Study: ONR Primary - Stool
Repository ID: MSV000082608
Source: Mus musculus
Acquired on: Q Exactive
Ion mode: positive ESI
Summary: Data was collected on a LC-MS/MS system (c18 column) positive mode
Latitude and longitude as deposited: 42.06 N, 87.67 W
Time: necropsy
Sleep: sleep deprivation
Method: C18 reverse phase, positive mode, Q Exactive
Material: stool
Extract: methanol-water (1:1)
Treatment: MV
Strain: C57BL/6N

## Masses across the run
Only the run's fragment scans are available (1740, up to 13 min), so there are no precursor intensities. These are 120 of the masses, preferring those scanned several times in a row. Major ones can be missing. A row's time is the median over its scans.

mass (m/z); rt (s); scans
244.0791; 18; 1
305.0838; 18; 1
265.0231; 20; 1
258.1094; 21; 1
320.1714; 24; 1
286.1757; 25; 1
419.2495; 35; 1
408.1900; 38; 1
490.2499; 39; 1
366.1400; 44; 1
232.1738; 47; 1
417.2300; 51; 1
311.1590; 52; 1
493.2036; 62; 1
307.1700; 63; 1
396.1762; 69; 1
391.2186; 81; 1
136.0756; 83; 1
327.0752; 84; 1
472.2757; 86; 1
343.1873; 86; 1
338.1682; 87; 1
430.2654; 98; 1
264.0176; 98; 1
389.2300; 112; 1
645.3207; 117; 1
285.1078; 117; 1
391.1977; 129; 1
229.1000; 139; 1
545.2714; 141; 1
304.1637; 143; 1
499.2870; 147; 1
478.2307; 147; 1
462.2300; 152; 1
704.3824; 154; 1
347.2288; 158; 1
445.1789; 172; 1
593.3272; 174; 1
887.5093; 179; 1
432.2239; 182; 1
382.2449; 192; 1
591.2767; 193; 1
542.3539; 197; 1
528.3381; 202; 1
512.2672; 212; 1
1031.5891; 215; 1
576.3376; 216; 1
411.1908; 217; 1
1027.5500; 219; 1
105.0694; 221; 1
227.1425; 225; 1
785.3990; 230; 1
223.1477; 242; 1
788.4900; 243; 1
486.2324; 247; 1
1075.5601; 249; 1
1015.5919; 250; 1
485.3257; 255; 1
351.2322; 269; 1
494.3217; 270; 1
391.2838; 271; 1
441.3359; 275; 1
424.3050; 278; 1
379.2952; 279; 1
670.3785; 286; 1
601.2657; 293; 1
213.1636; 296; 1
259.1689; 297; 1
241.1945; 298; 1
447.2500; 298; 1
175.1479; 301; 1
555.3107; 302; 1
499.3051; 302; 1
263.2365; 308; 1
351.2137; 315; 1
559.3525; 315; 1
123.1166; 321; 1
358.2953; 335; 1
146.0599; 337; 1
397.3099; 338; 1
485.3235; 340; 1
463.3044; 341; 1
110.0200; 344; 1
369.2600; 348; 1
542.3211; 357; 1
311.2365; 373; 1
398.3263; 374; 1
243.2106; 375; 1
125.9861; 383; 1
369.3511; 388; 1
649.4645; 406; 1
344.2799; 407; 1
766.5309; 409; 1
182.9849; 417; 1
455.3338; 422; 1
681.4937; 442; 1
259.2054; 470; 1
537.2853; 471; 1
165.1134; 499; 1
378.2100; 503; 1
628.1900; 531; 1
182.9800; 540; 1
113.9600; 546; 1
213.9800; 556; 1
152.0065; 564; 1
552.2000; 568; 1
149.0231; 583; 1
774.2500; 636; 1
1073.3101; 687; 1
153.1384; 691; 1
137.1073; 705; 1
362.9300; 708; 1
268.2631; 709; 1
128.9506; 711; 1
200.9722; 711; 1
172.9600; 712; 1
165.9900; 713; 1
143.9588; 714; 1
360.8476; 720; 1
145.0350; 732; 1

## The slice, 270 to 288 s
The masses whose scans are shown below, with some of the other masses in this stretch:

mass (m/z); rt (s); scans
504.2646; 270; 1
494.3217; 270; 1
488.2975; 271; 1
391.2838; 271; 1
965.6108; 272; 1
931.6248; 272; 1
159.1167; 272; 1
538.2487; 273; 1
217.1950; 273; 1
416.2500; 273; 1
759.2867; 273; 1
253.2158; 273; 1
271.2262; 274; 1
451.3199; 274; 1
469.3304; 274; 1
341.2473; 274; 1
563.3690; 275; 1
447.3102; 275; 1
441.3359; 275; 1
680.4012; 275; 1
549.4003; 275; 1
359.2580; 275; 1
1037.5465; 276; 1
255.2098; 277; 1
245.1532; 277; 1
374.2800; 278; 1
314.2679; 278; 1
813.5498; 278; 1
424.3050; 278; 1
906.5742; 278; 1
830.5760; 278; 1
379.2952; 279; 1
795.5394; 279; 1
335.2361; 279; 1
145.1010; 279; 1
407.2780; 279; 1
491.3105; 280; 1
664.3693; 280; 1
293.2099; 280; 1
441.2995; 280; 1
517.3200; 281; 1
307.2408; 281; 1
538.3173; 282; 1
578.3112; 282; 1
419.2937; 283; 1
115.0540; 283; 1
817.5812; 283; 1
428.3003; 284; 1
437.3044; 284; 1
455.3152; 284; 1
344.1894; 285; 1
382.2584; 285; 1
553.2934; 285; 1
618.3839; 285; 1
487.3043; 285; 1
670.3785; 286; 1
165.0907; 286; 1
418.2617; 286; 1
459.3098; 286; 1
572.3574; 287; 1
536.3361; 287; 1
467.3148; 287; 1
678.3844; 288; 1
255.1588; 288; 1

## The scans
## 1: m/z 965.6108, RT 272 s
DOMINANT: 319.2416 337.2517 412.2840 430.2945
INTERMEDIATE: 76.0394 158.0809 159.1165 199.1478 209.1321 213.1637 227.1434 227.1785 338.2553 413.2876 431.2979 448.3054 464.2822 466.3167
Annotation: Fragments with one fitting formula: 159.1165 C12H15+, 158.0809 C7H12NO3+, 76.0394 C2H6NO2+. Formula: undetermined. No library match.

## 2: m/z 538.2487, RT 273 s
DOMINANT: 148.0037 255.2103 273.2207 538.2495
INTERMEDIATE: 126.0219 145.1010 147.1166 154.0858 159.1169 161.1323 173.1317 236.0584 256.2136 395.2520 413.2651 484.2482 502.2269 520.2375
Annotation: Neutral losses: H2O to 520.2375, 2 H2O to 502.2269. Fragments with one fitting formula: 173.1317 C13H17+, 161.1323 C12H17+, 159.1169 C12H15+, 147.1166 C11H15+, 145.1010 C11H13+. Formula: undetermined. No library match.

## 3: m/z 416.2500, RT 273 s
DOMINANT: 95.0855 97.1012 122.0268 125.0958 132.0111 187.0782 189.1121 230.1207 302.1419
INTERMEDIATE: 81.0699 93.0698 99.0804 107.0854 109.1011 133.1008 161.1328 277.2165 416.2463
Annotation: Fragments with one fitting formula: 161.1328 C12H17+, 133.1008 C10H13+, 125.0958 C8H13O+, 109.1011 C8H13+, 107.0854 C8H11+, 99.0804 C6H11O+, 97.1012 C7H13+, 95.0855 C7H11+, 93.0698 C7H9+, 81.0699 C6H9+. Formula: undetermined. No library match.

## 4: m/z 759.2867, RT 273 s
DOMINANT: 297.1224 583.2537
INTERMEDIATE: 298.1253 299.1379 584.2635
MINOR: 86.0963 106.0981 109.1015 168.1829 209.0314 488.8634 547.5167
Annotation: C39H43N4O12+; most likely C39H42N4O12 as [M+H]+. No structure assigned. Confidence 0.85. Likely class: Tetrapyrroles and derivatives.
Peaks:
297.1224 = C17H17N2O3+
299.1379 = C17H19N2O3+
584.2635 = C35H38NO7+

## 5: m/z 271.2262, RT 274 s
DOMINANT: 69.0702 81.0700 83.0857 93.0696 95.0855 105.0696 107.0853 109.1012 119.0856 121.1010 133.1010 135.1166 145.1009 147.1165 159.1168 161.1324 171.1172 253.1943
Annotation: Tentative composition C16H31O3+. Confidence 0.66.
Peaks:
69.0702 = C5H9+
81.0700 = C6H9+
83.0857 = C6H11+
93.0696 = C7H9+
95.0855 = C7H11+
105.0696 = C8H9+
107.0853 = C8H11+
109.1012 = C8H13+
119.0856 = C9H11+
121.1010 = C9H13+
133.1010 = C10H13+
135.1166 = C10H15+
145.1009 = C11H13+
147.1165 = C11H15+

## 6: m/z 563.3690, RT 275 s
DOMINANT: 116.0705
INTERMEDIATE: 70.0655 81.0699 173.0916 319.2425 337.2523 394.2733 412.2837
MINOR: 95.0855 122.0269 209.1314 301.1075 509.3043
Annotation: Tentative composition C31H51N2O7+. Confidence 0.66.
Peaks:
70.0655 = C4H8N+
81.0699 = C6H9+
116.0705 = C5H10NO2+
173.0916 = C7H13N2O3+
337.2523 = C24H33O+
412.2837 = C26H38NO3+

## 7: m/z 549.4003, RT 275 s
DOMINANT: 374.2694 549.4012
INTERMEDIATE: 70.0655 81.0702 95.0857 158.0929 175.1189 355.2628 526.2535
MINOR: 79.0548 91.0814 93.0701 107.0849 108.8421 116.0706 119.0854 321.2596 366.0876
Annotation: Tentative composition C30H53N4O5+. Confidence 0.61.
Peaks:
70.0655 = C4H8N+
79.0548 = C6H7+
81.0702 = C6H9+
93.0701 = C7H9+
95.0857 = C7H11+
107.0849 = C8H11+
116.0706 = C5H10NO2+
119.0854 = C9H11+
158.0929 = C6H12N3O2+
175.1189 = C6H15N4O2+
355.2628 = C24H35O2+
374.2694 = C23H36NO3+
549.4012 = precursor
Ranked candidates for C30H52N4O5 [M+H]+:
Arg-UDCA, CC(CCC(=O)NC(CCCNC(=N)N)C(=O)O)C1CCC2C3C(O)CC4CC(O)CCC4(C)C3CCC12C (0.13)
none of these (0.87)

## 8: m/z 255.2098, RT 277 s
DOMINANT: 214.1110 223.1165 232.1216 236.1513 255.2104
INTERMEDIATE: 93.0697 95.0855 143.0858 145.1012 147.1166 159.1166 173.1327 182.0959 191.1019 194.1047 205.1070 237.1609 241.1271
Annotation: Tentative composition C19H27+. This scan alone may not settle the call.

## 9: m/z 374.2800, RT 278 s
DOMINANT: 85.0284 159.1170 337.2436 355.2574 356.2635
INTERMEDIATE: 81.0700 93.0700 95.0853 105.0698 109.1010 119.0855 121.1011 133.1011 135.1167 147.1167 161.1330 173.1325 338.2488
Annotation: Fragments with one fitting formula: 173.1325 C13H17+, 161.1330 C12H17+, 159.1170 C12H15+, 147.1167 C11H15+, 135.1167 C10H15+, 133.1011 C10H13+, 121.1011 C9H13+, 119.0855 C9H11+, 109.1010 C8H13+, 105.0698 C8H9+, 95.0853 C7H11+, 93.0700 C7H9+, 85.0284 C4H5O2+, 81.0700 C6H9+. Formula: undetermined. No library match.

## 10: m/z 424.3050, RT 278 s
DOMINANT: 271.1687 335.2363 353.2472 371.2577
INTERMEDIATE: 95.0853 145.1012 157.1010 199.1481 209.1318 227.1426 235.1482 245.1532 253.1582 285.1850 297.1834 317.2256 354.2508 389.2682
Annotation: [M+NH4]+ of C24H38O5; best candidate, uncertain: 7-Ketodeoxycholic acid, CC(CCC(=O)O)C1CCC2C3C(=O)CC4CC(O)CCC4(C)C3CC(O)C12C. Confidence 0.67. Likely class: Steroids and steroid derivatives.
Peaks:
95.0853 = C7H11+
145.1012 = C11H13+
157.1010 = C12H13+
199.1481 = C15H19+
209.1318 = C16H17+
227.1426 = C16H19O+
335.2363 = C24H31O+
353.2472 = C24H33O2+
371.2577 = C24H35O3+
389.2682 = C24H37O4+
Ranked candidates for C24H38O5 [M+NH4]+:
7-Ketodeoxycholic acid, CC(CCC(=O)O)C1CCC2C3C(=O)CC4CC(O)CCC4(C)C3CC(O)C12C (0.67)
none of these (0.33)

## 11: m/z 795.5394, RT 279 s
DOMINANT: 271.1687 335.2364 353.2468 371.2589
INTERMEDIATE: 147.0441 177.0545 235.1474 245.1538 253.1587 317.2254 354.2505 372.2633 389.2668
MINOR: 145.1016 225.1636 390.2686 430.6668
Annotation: The ion is C48H75O9+. This ion alone may not settle the call. Confidence 0.94.
Peaks:
145.1016 = C11H13+
147.0441 = C9H7O2+
177.0545 = C10H9O3+
225.1636 = C17H21+
235.1474 = C18H19+
245.1538 = C16H21O2+
253.1587 = C18H21O+
271.1687 = C18H23O2+
317.2254 = C24H29+
335.2364 = C24H31O+
353.2468 = C24H33O2+
371.2589 = C24H35O3+
389.2668 = C24H37O4+

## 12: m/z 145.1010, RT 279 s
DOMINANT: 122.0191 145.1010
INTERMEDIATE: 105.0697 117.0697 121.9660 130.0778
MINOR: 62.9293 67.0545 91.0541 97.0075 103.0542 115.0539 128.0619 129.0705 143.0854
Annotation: The ion is C11H13+.

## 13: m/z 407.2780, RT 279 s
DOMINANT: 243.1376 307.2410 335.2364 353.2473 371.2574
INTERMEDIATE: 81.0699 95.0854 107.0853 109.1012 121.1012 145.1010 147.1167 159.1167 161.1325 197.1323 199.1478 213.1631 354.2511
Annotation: Appears at about the same time as scan 10, and together they fit one molecule, C24H38O5, as [M+NH4]+ there and [M+H]+ here. Going by this scan only: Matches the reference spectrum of 3-alpha-7-beta-12-keto. Formula C24H38O5, ion [M+H]+, structure CC(CCC(=O)O)C1CCC2C3C(O)CC4CC(O)CCC4(C)C3CC(=O)C12C. (Steroids and steroid derivatives).
Peaks:
81.0699 = C6H9+
95.0854 = C7H11+
107.0853 = C8H11+
109.1012 = C8H13+
121.1012 = C9H13+
145.1010 = C11H13+
147.1167 = C11H15+
159.1167 = C12H15+
161.1325 = C12H17+
197.1323 = C15H17+
199.1478 = C15H19+
213.1631 = C16H21+
307.2410 = C23H31+
335.2364 = C24H31O+
353.2473 = C24H33O2+
371.2574 = C24H35O3+

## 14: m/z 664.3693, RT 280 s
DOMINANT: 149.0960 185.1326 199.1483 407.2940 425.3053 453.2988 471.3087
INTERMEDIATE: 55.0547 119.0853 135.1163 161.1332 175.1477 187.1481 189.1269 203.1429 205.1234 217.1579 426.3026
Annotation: C35H54NO11+; most likely C35H50O11 as [M+NH4]+. No structure assigned. Confidence 0.94.
Peaks:
55.0547 = C4H7+
119.0853 = C9H11+
135.1163 = C10H15+
149.0960 = C10H13O+
161.1332 = C12H17+
175.1477 = C13H19+
185.1326 = C14H17+
187.1481 = C14H19+
189.1269 = C13H17O+
199.1483 = C15H19+
203.1429 = C14H19O+
217.1579 = C15H21O+
407.2940 = C28H39O2+
425.3053 = C28H41O3+
453.2988 = C29H41O4+
471.3087 = C29H43O5+

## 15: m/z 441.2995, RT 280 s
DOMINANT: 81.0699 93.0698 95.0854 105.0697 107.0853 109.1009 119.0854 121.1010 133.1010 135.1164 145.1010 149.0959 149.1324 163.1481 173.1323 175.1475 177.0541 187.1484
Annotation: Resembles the [M+H]+ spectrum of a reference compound (CC1(C(=O)O)CCC2(C)CCC3(C)C(=C2C1)CC(=O)C1C2(C)CCC(=O)C(C)(C)C2CCC13C, m/z 469.3312); the precursor differs by -C2H4. 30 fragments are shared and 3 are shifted. Formula C28H40O4, [M+H]+. Treat the relationship as a lead only.
Peaks:
81.0699 = C6H9+
93.0698 = C7H9+
95.0854 = C7H11+
105.0697 = C8H9+
107.0853 = C8H11+
109.1009 = C8H13+
119.0854 = C9H11+
121.1010 = C9H13+
133.1010 = C10H13+
135.1164 = C10H15+
145.1010 = C11H13+
149.0959 = C10H13O+
149.1324 = C11H17+
163.1481 = C12H19+
173.1323 = C13H17+
175.1475 = C13H19+
187.1484 = C14H19+

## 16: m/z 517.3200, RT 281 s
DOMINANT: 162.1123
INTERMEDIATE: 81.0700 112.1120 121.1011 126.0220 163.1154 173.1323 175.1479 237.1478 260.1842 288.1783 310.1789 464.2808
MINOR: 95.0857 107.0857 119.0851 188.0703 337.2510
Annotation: Fragments with one fitting formula: 173.1323 C13H17+, 162.1123 C7H16NO3+, 121.1011 C9H13+, 112.1120 C7H14N+, 81.0700 C6H9+. Formula: undetermined. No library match.

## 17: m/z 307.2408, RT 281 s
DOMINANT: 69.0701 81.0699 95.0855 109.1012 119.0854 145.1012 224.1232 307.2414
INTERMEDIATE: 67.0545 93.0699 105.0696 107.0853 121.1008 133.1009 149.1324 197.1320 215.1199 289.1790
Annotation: Fragments with one fitting formula: 149.1324 C11H17+, 145.1012 C11H13+, 133.1009 C10H13+, 121.1008 C9H13+, 119.0854 C9H11+, 109.1012 C8H13+, 107.0853 C8H11+, 105.0696 C8H9+, 95.0855 C7H11+, 93.0699 C7H9+, 81.0699 C6H9+, 69.0701 C5H9+, 67.0545 C5H7+. Formula: undetermined. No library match.

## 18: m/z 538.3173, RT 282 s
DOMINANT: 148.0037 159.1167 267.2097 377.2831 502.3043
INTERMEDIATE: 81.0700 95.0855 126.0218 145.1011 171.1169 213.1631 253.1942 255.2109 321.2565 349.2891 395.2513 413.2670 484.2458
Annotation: Fragments with one fitting formula: 171.1169 C13H15+, 159.1167 C12H15+, 145.1011 C11H13+, 95.0855 C7H11+, 81.0700 C6H9+. Formula: undetermined. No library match.

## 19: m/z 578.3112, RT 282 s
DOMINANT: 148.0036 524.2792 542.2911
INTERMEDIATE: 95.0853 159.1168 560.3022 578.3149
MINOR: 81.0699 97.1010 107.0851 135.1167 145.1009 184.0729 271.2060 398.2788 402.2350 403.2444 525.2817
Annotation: Tentative composition C29H49NNaO7S+. Confidence 0.82. Likely class: Steroids and steroid derivatives.
Peaks:
81.0699 = C6H9+
95.0853 = C7H11+
159.1168 = C12H15+
271.2060 = C19H27O+
560.3022 = C29H47NNaO6S+
578.3149 = precursor
Ranked candidates for C29H49NO7S [M+Na]+:
CC(=CCCC(C)C1CCC2C3C(O)CC4CC(O)CCC4(C)C3CC(O)C12C)C(=O)NCCS(=O)(=O)O (in silico) (0.10)
none of these (0.90)

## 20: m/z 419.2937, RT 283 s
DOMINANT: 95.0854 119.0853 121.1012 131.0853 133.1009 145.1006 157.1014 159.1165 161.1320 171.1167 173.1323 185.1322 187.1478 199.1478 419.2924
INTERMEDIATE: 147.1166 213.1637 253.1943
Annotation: The ion is C29H39O2+. Confidence 0.91.
Peaks:
95.0854 = C7H11+
119.0853 = C9H11+
121.1012 = C9H13+
131.0853 = C10H11+
133.1009 = C10H13+
145.1006 = C11H13+
147.1166 = C11H15+
157.1014 = C12H13+
159.1165 = C12H15+
161.1320 = C12H17+
171.1167 = C13H15+
173.1323 = C13H17+
185.1322 = C14H17+
187.1478 = C14H19+
199.1478 = C15H19+
213.1637 = C16H21+
253.1943 = C19H25+
419.2924 = precursor

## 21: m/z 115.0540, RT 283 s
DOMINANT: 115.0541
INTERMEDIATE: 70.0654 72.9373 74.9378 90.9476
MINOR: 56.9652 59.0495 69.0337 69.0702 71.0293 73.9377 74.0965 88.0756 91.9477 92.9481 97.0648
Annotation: Formula: undetermined. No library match.

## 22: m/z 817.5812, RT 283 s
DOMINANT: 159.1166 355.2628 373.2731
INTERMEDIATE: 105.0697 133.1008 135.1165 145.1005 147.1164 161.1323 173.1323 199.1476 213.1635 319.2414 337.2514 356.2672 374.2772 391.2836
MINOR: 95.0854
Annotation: The ion is C48H81O10+. Confidence 1.00. Likely class: Steroids and steroid derivatives.
Peaks:
95.0854 = C7H11+
105.0697 = C8H9+
133.1008 = C10H13+
135.1165 = C10H15+
145.1005 = C11H13+
147.1164 = C11H15+
159.1166 = C12H15+
161.1323 = C12H17+
173.1323 = C13H17+
199.1476 = C15H19+
213.1635 = C16H21+
319.2414 = C24H31+
337.2514 = C24H33O+
355.2628 = C24H35O2+
373.2731 = C24H37O3+
391.2836 = C24H39O4+

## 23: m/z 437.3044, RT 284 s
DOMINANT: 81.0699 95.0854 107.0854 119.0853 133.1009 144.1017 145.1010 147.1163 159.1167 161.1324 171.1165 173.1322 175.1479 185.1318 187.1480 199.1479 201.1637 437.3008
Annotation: Fragments with one fitting formula: 173.1322 C13H17+, 171.1165 C13H15+, 161.1324 C12H17+, 159.1167 C12H15+, 147.1163 C11H15+, 145.1010 C11H13+, 144.1017 C7H14NO2+, 133.1009 C10H13+, 119.0853 C9H11+, 107.0854 C8H11+, 95.0854 C7H11+, 81.0699 C6H9+. Formula: undetermined. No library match.

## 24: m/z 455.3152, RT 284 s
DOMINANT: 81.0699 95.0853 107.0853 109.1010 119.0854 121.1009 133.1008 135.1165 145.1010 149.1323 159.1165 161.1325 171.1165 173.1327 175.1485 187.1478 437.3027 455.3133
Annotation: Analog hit: enoxolone | CC1(C(=O)O)CCC2(C)CCC3(C)C(=CC(=O)C4C5(C)CCC(O)C(C)(C)C5CCC43C)C2C1 | [M+H-H2O]+ | delta +1.9793 | +O -CH2. 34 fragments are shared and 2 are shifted. That gives C29H43O4+. The scaffold is a hypothesis.
Peaks:
81.0699 = C6H9+
95.0853 = C7H11+
107.0853 = C8H11+
109.1010 = C8H13+
119.0854 = C9H11+
121.1009 = C9H13+
133.1008 = C10H13+
135.1165 = C10H15+
145.1010 = C11H13+
149.1323 = C11H17+
159.1165 = C12H15+
161.1325 = C12H17+
171.1165 = C13H15+
173.1327 = C13H17+
175.1485 = C13H19+
187.1478 = C14H19+
455.3133 = precursor

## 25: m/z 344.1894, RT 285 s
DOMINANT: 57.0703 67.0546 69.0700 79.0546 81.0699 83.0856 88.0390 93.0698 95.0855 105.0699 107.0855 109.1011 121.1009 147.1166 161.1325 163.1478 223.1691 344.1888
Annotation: C17H30NO4S+; most likely C17H29NO4S as [M+H]+. No structure assigned. Confidence 0.71.
Peaks:
57.0703 = C4H9+
67.0546 = C5H7+
69.0700 = C5H9+
79.0546 = C6H7+
81.0699 = C6H9+
83.0856 = C6H11+
88.0390 = C3H6NO2+
93.0698 = C7H9+
95.0855 = C7H11+
105.0699 = C8H9+
107.0855 = C8H11+
109.1011 = C8H13+
121.1009 = C9H13+
147.1166 = C11H15+
161.1325 = C12H17+
163.1478 = C12H19+
223.1691 = C14H23O2+
344.1888 = precursor

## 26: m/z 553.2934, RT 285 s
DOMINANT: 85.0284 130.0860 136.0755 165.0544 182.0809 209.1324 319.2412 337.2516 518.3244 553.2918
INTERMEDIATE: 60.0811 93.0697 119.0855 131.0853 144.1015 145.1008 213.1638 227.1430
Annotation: Fragments with one fitting formula: 145.1008 C11H13+, 136.0755 C8H10NO+, 131.0853 C10H11+, 130.0860 C6H12NO2+, 119.0855 C9H11+, 93.0697 C7H9+, 85.0284 C4H5O2+, 60.0811 C3H10N+. Often a marker: 136.0755 (tyrosine immonium), 85.0284 (the acylcarnitine marker); isomers are possible. Candidate ion formulas, none certain: C28H45N2O7S+, score 0.29. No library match.

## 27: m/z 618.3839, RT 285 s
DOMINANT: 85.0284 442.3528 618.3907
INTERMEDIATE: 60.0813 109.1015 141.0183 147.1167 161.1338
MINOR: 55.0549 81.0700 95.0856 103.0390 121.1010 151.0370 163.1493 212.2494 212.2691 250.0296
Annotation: C31H56NO11+; most likely C31H55NO11 as [M+H]+. No structure assigned. Confidence 0.82. Likely class: Fatty Acyls.
Peaks:
60.0813 = C3H10N+
81.0700 = C6H9+
85.0284 = C4H5O2+
109.1015 = C8H13+
121.1010 = C9H13+
141.0183 = C6H5O4+
147.1167 = C11H15+
442.3528 = C25H48NO5+
618.3907 = precursor

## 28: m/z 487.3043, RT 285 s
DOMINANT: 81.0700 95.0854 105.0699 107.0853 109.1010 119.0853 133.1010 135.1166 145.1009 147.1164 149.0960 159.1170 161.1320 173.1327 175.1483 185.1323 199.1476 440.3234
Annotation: Tentative composition C29H43O6+. This scan alone may not settle the call. Confidence 0.87.
Peaks:
81.0700 = C6H9+
95.0854 = C7H11+
105.0699 = C8H9+
107.0853 = C8H11+
109.1010 = C8H13+
119.0853 = C9H11+
133.1010 = C10H13+
135.1166 = C10H15+
145.1009 = C11H13+
147.1164 = C11H15+
149.0960 = C10H13O+
159.1170 = C12H15+
161.1320 = C12H17+
173.1327 = C13H17+
175.1483 = C13H19+
185.1323 = C14H17+
199.1476 = C15H19+

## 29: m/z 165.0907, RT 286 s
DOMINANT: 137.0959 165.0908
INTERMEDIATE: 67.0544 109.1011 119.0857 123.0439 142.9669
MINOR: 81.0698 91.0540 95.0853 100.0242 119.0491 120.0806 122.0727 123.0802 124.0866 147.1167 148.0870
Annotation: Tentative composition C10H13O2+. May be an in-source fragment. Confidence 0.67.
Peaks:
67.0544 = C5H7+
81.0698 = C6H9+
91.0540 = C7H7+
95.0853 = C7H11+
109.1011 = C8H13+
119.0491 = C8H7O+
119.0857 = C9H11+
123.0439 = C7H7O2+
123.0802 = C8H11O+
137.0959 = C9H13O+
165.0908 = precursor

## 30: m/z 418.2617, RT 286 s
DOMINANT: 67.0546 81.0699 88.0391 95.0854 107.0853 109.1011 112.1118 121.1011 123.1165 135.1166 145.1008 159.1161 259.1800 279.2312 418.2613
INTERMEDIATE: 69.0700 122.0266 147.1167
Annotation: C21H40NO5S+; most likely C21H39NO5S as [M+H]+. No structure assigned. Confidence 0.86.
Peaks:
67.0546 = C5H7+
69.0700 = C5H9+
81.0699 = C6H9+
88.0391 = C3H6NO2+
95.0854 = C7H11+
107.0853 = C8H11+
109.1011 = C8H13+
112.1118 = C7H14N+
121.1011 = C9H13+
122.0266 = C3H8NO2S+
123.1165 = C9H15+
135.1166 = C10H15+
145.1008 = C11H13+
147.1167 = C11H15+
159.1161 = C12H15+
279.2312 = C18H31O2+
418.2613 = precursor
Ranked candidates for C21H39NO5S [M+H]+:
CCCCCC(O)C(CC=CCCCCCCCC(=O)O)SCC(N)C(=O)O (in silico) (0.12)
none of these (0.88)

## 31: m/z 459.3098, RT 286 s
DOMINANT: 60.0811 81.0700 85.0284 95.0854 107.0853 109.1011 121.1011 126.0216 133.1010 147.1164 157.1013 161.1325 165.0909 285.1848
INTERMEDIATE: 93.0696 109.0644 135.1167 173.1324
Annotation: The ion is C28H43O5+. Confidence 0.94. Likely class: Steroids and steroid derivatives.
Peaks:
81.0700 = C6H9+
85.0284 = C4H5O2+
93.0696 = C7H9+
95.0854 = C7H11+
107.0853 = C8H11+
109.0644 = C7H9O+
109.1011 = C8H13+
121.1011 = C9H13+
133.1010 = C10H13+
135.1167 = C10H15+
147.1164 = C11H15+
157.1013 = C12H13+
161.1325 = C12H17+
165.0909 = C10H13O2+
173.1324 = C13H17+
285.1848 = C19H25O2+

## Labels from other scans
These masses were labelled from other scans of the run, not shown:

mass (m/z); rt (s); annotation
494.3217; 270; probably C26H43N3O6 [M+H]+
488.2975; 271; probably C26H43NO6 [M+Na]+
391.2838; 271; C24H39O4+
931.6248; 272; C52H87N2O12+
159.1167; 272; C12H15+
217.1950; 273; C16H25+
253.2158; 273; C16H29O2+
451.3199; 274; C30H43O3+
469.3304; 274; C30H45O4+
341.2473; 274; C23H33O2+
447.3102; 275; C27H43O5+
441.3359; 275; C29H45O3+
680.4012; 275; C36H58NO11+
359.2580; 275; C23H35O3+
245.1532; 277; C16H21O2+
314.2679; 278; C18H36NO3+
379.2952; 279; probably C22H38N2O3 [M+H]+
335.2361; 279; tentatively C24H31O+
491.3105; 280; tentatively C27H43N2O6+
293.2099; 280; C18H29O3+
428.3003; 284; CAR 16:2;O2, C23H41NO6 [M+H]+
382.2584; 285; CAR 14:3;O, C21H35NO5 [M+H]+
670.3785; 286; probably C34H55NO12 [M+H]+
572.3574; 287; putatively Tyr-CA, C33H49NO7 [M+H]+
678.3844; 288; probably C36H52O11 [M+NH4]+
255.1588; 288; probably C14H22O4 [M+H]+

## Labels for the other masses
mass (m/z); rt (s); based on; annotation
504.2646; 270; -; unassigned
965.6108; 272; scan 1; unassigned
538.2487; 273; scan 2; unassigned
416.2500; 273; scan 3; unassigned
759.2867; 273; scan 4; probably C39H42N4O12 [M+H]+
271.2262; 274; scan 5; tentatively C16H31O3+
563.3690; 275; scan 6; tentatively C31H51N2O7+
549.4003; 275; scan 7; tentatively C30H53N4O5+
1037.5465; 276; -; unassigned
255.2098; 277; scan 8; tentatively C19H27+
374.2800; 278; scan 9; unassigned
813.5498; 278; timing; probably [2M+H]+ of the molecule that gives 407.2780 (putatively 3-alpha-7-beta-12-keto)
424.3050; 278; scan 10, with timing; tentatively 7-Ketodeoxycholic acid, C24H38O5 [M+NH4]+, though it may just be [M+NH4]+ of the molecule that gives 407.2780 (putatively 3-alpha-7-beta-12-keto)
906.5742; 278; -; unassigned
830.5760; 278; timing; probably [2M+NH4]+ of the molecule that gives 407.2780 (putatively 3-alpha-7-beta-12-keto)
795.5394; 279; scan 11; probably C48H75O9+
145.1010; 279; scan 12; probably C11H13+
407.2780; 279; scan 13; putatively 3-alpha-7-beta-12-keto, C24H38O5 [M+H]+
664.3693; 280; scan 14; probably C35H50O11 [M+NH4]+
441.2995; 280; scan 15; probably C28H40O4 [M+H]+
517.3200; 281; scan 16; unassigned
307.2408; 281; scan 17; unassigned
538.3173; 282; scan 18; unassigned
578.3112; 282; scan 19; tentatively C29H49NNaO7S+
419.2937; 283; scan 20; C29H39O2+
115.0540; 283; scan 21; unassigned
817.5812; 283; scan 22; C48H81O10+
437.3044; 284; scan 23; unassigned
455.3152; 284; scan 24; C29H43O4+
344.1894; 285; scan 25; probably C17H29NO4S [M+H]+
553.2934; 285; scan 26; unassigned
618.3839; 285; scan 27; probably C31H55NO11 [M+H]+
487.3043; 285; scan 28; tentatively C29H43O6+
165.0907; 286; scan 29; tentatively C10H13O2+
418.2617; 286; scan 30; probably C21H39NO5S [M+H]+
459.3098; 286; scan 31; C28H43O5+
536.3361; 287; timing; probably [M+H-2H2O]+ of the molecule that gives 572.3574 (putatively Tyr-CA)
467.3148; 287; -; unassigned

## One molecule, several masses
- At 279 s, 3 masses probably come from one molecule, putatively 3-alpha-7-beta-12-keto (C24H38O5): 407.2780 [M+H]+, 813.5498 [2M+H]+ and 830.5760 [2M+NH4]+.
- At 287 s, 2 masses probably come from one molecule, putatively Tyr-CA (C33H49NO7): 572.3574 [M+H]+ and 536.3361 [M+H-2H2O]+.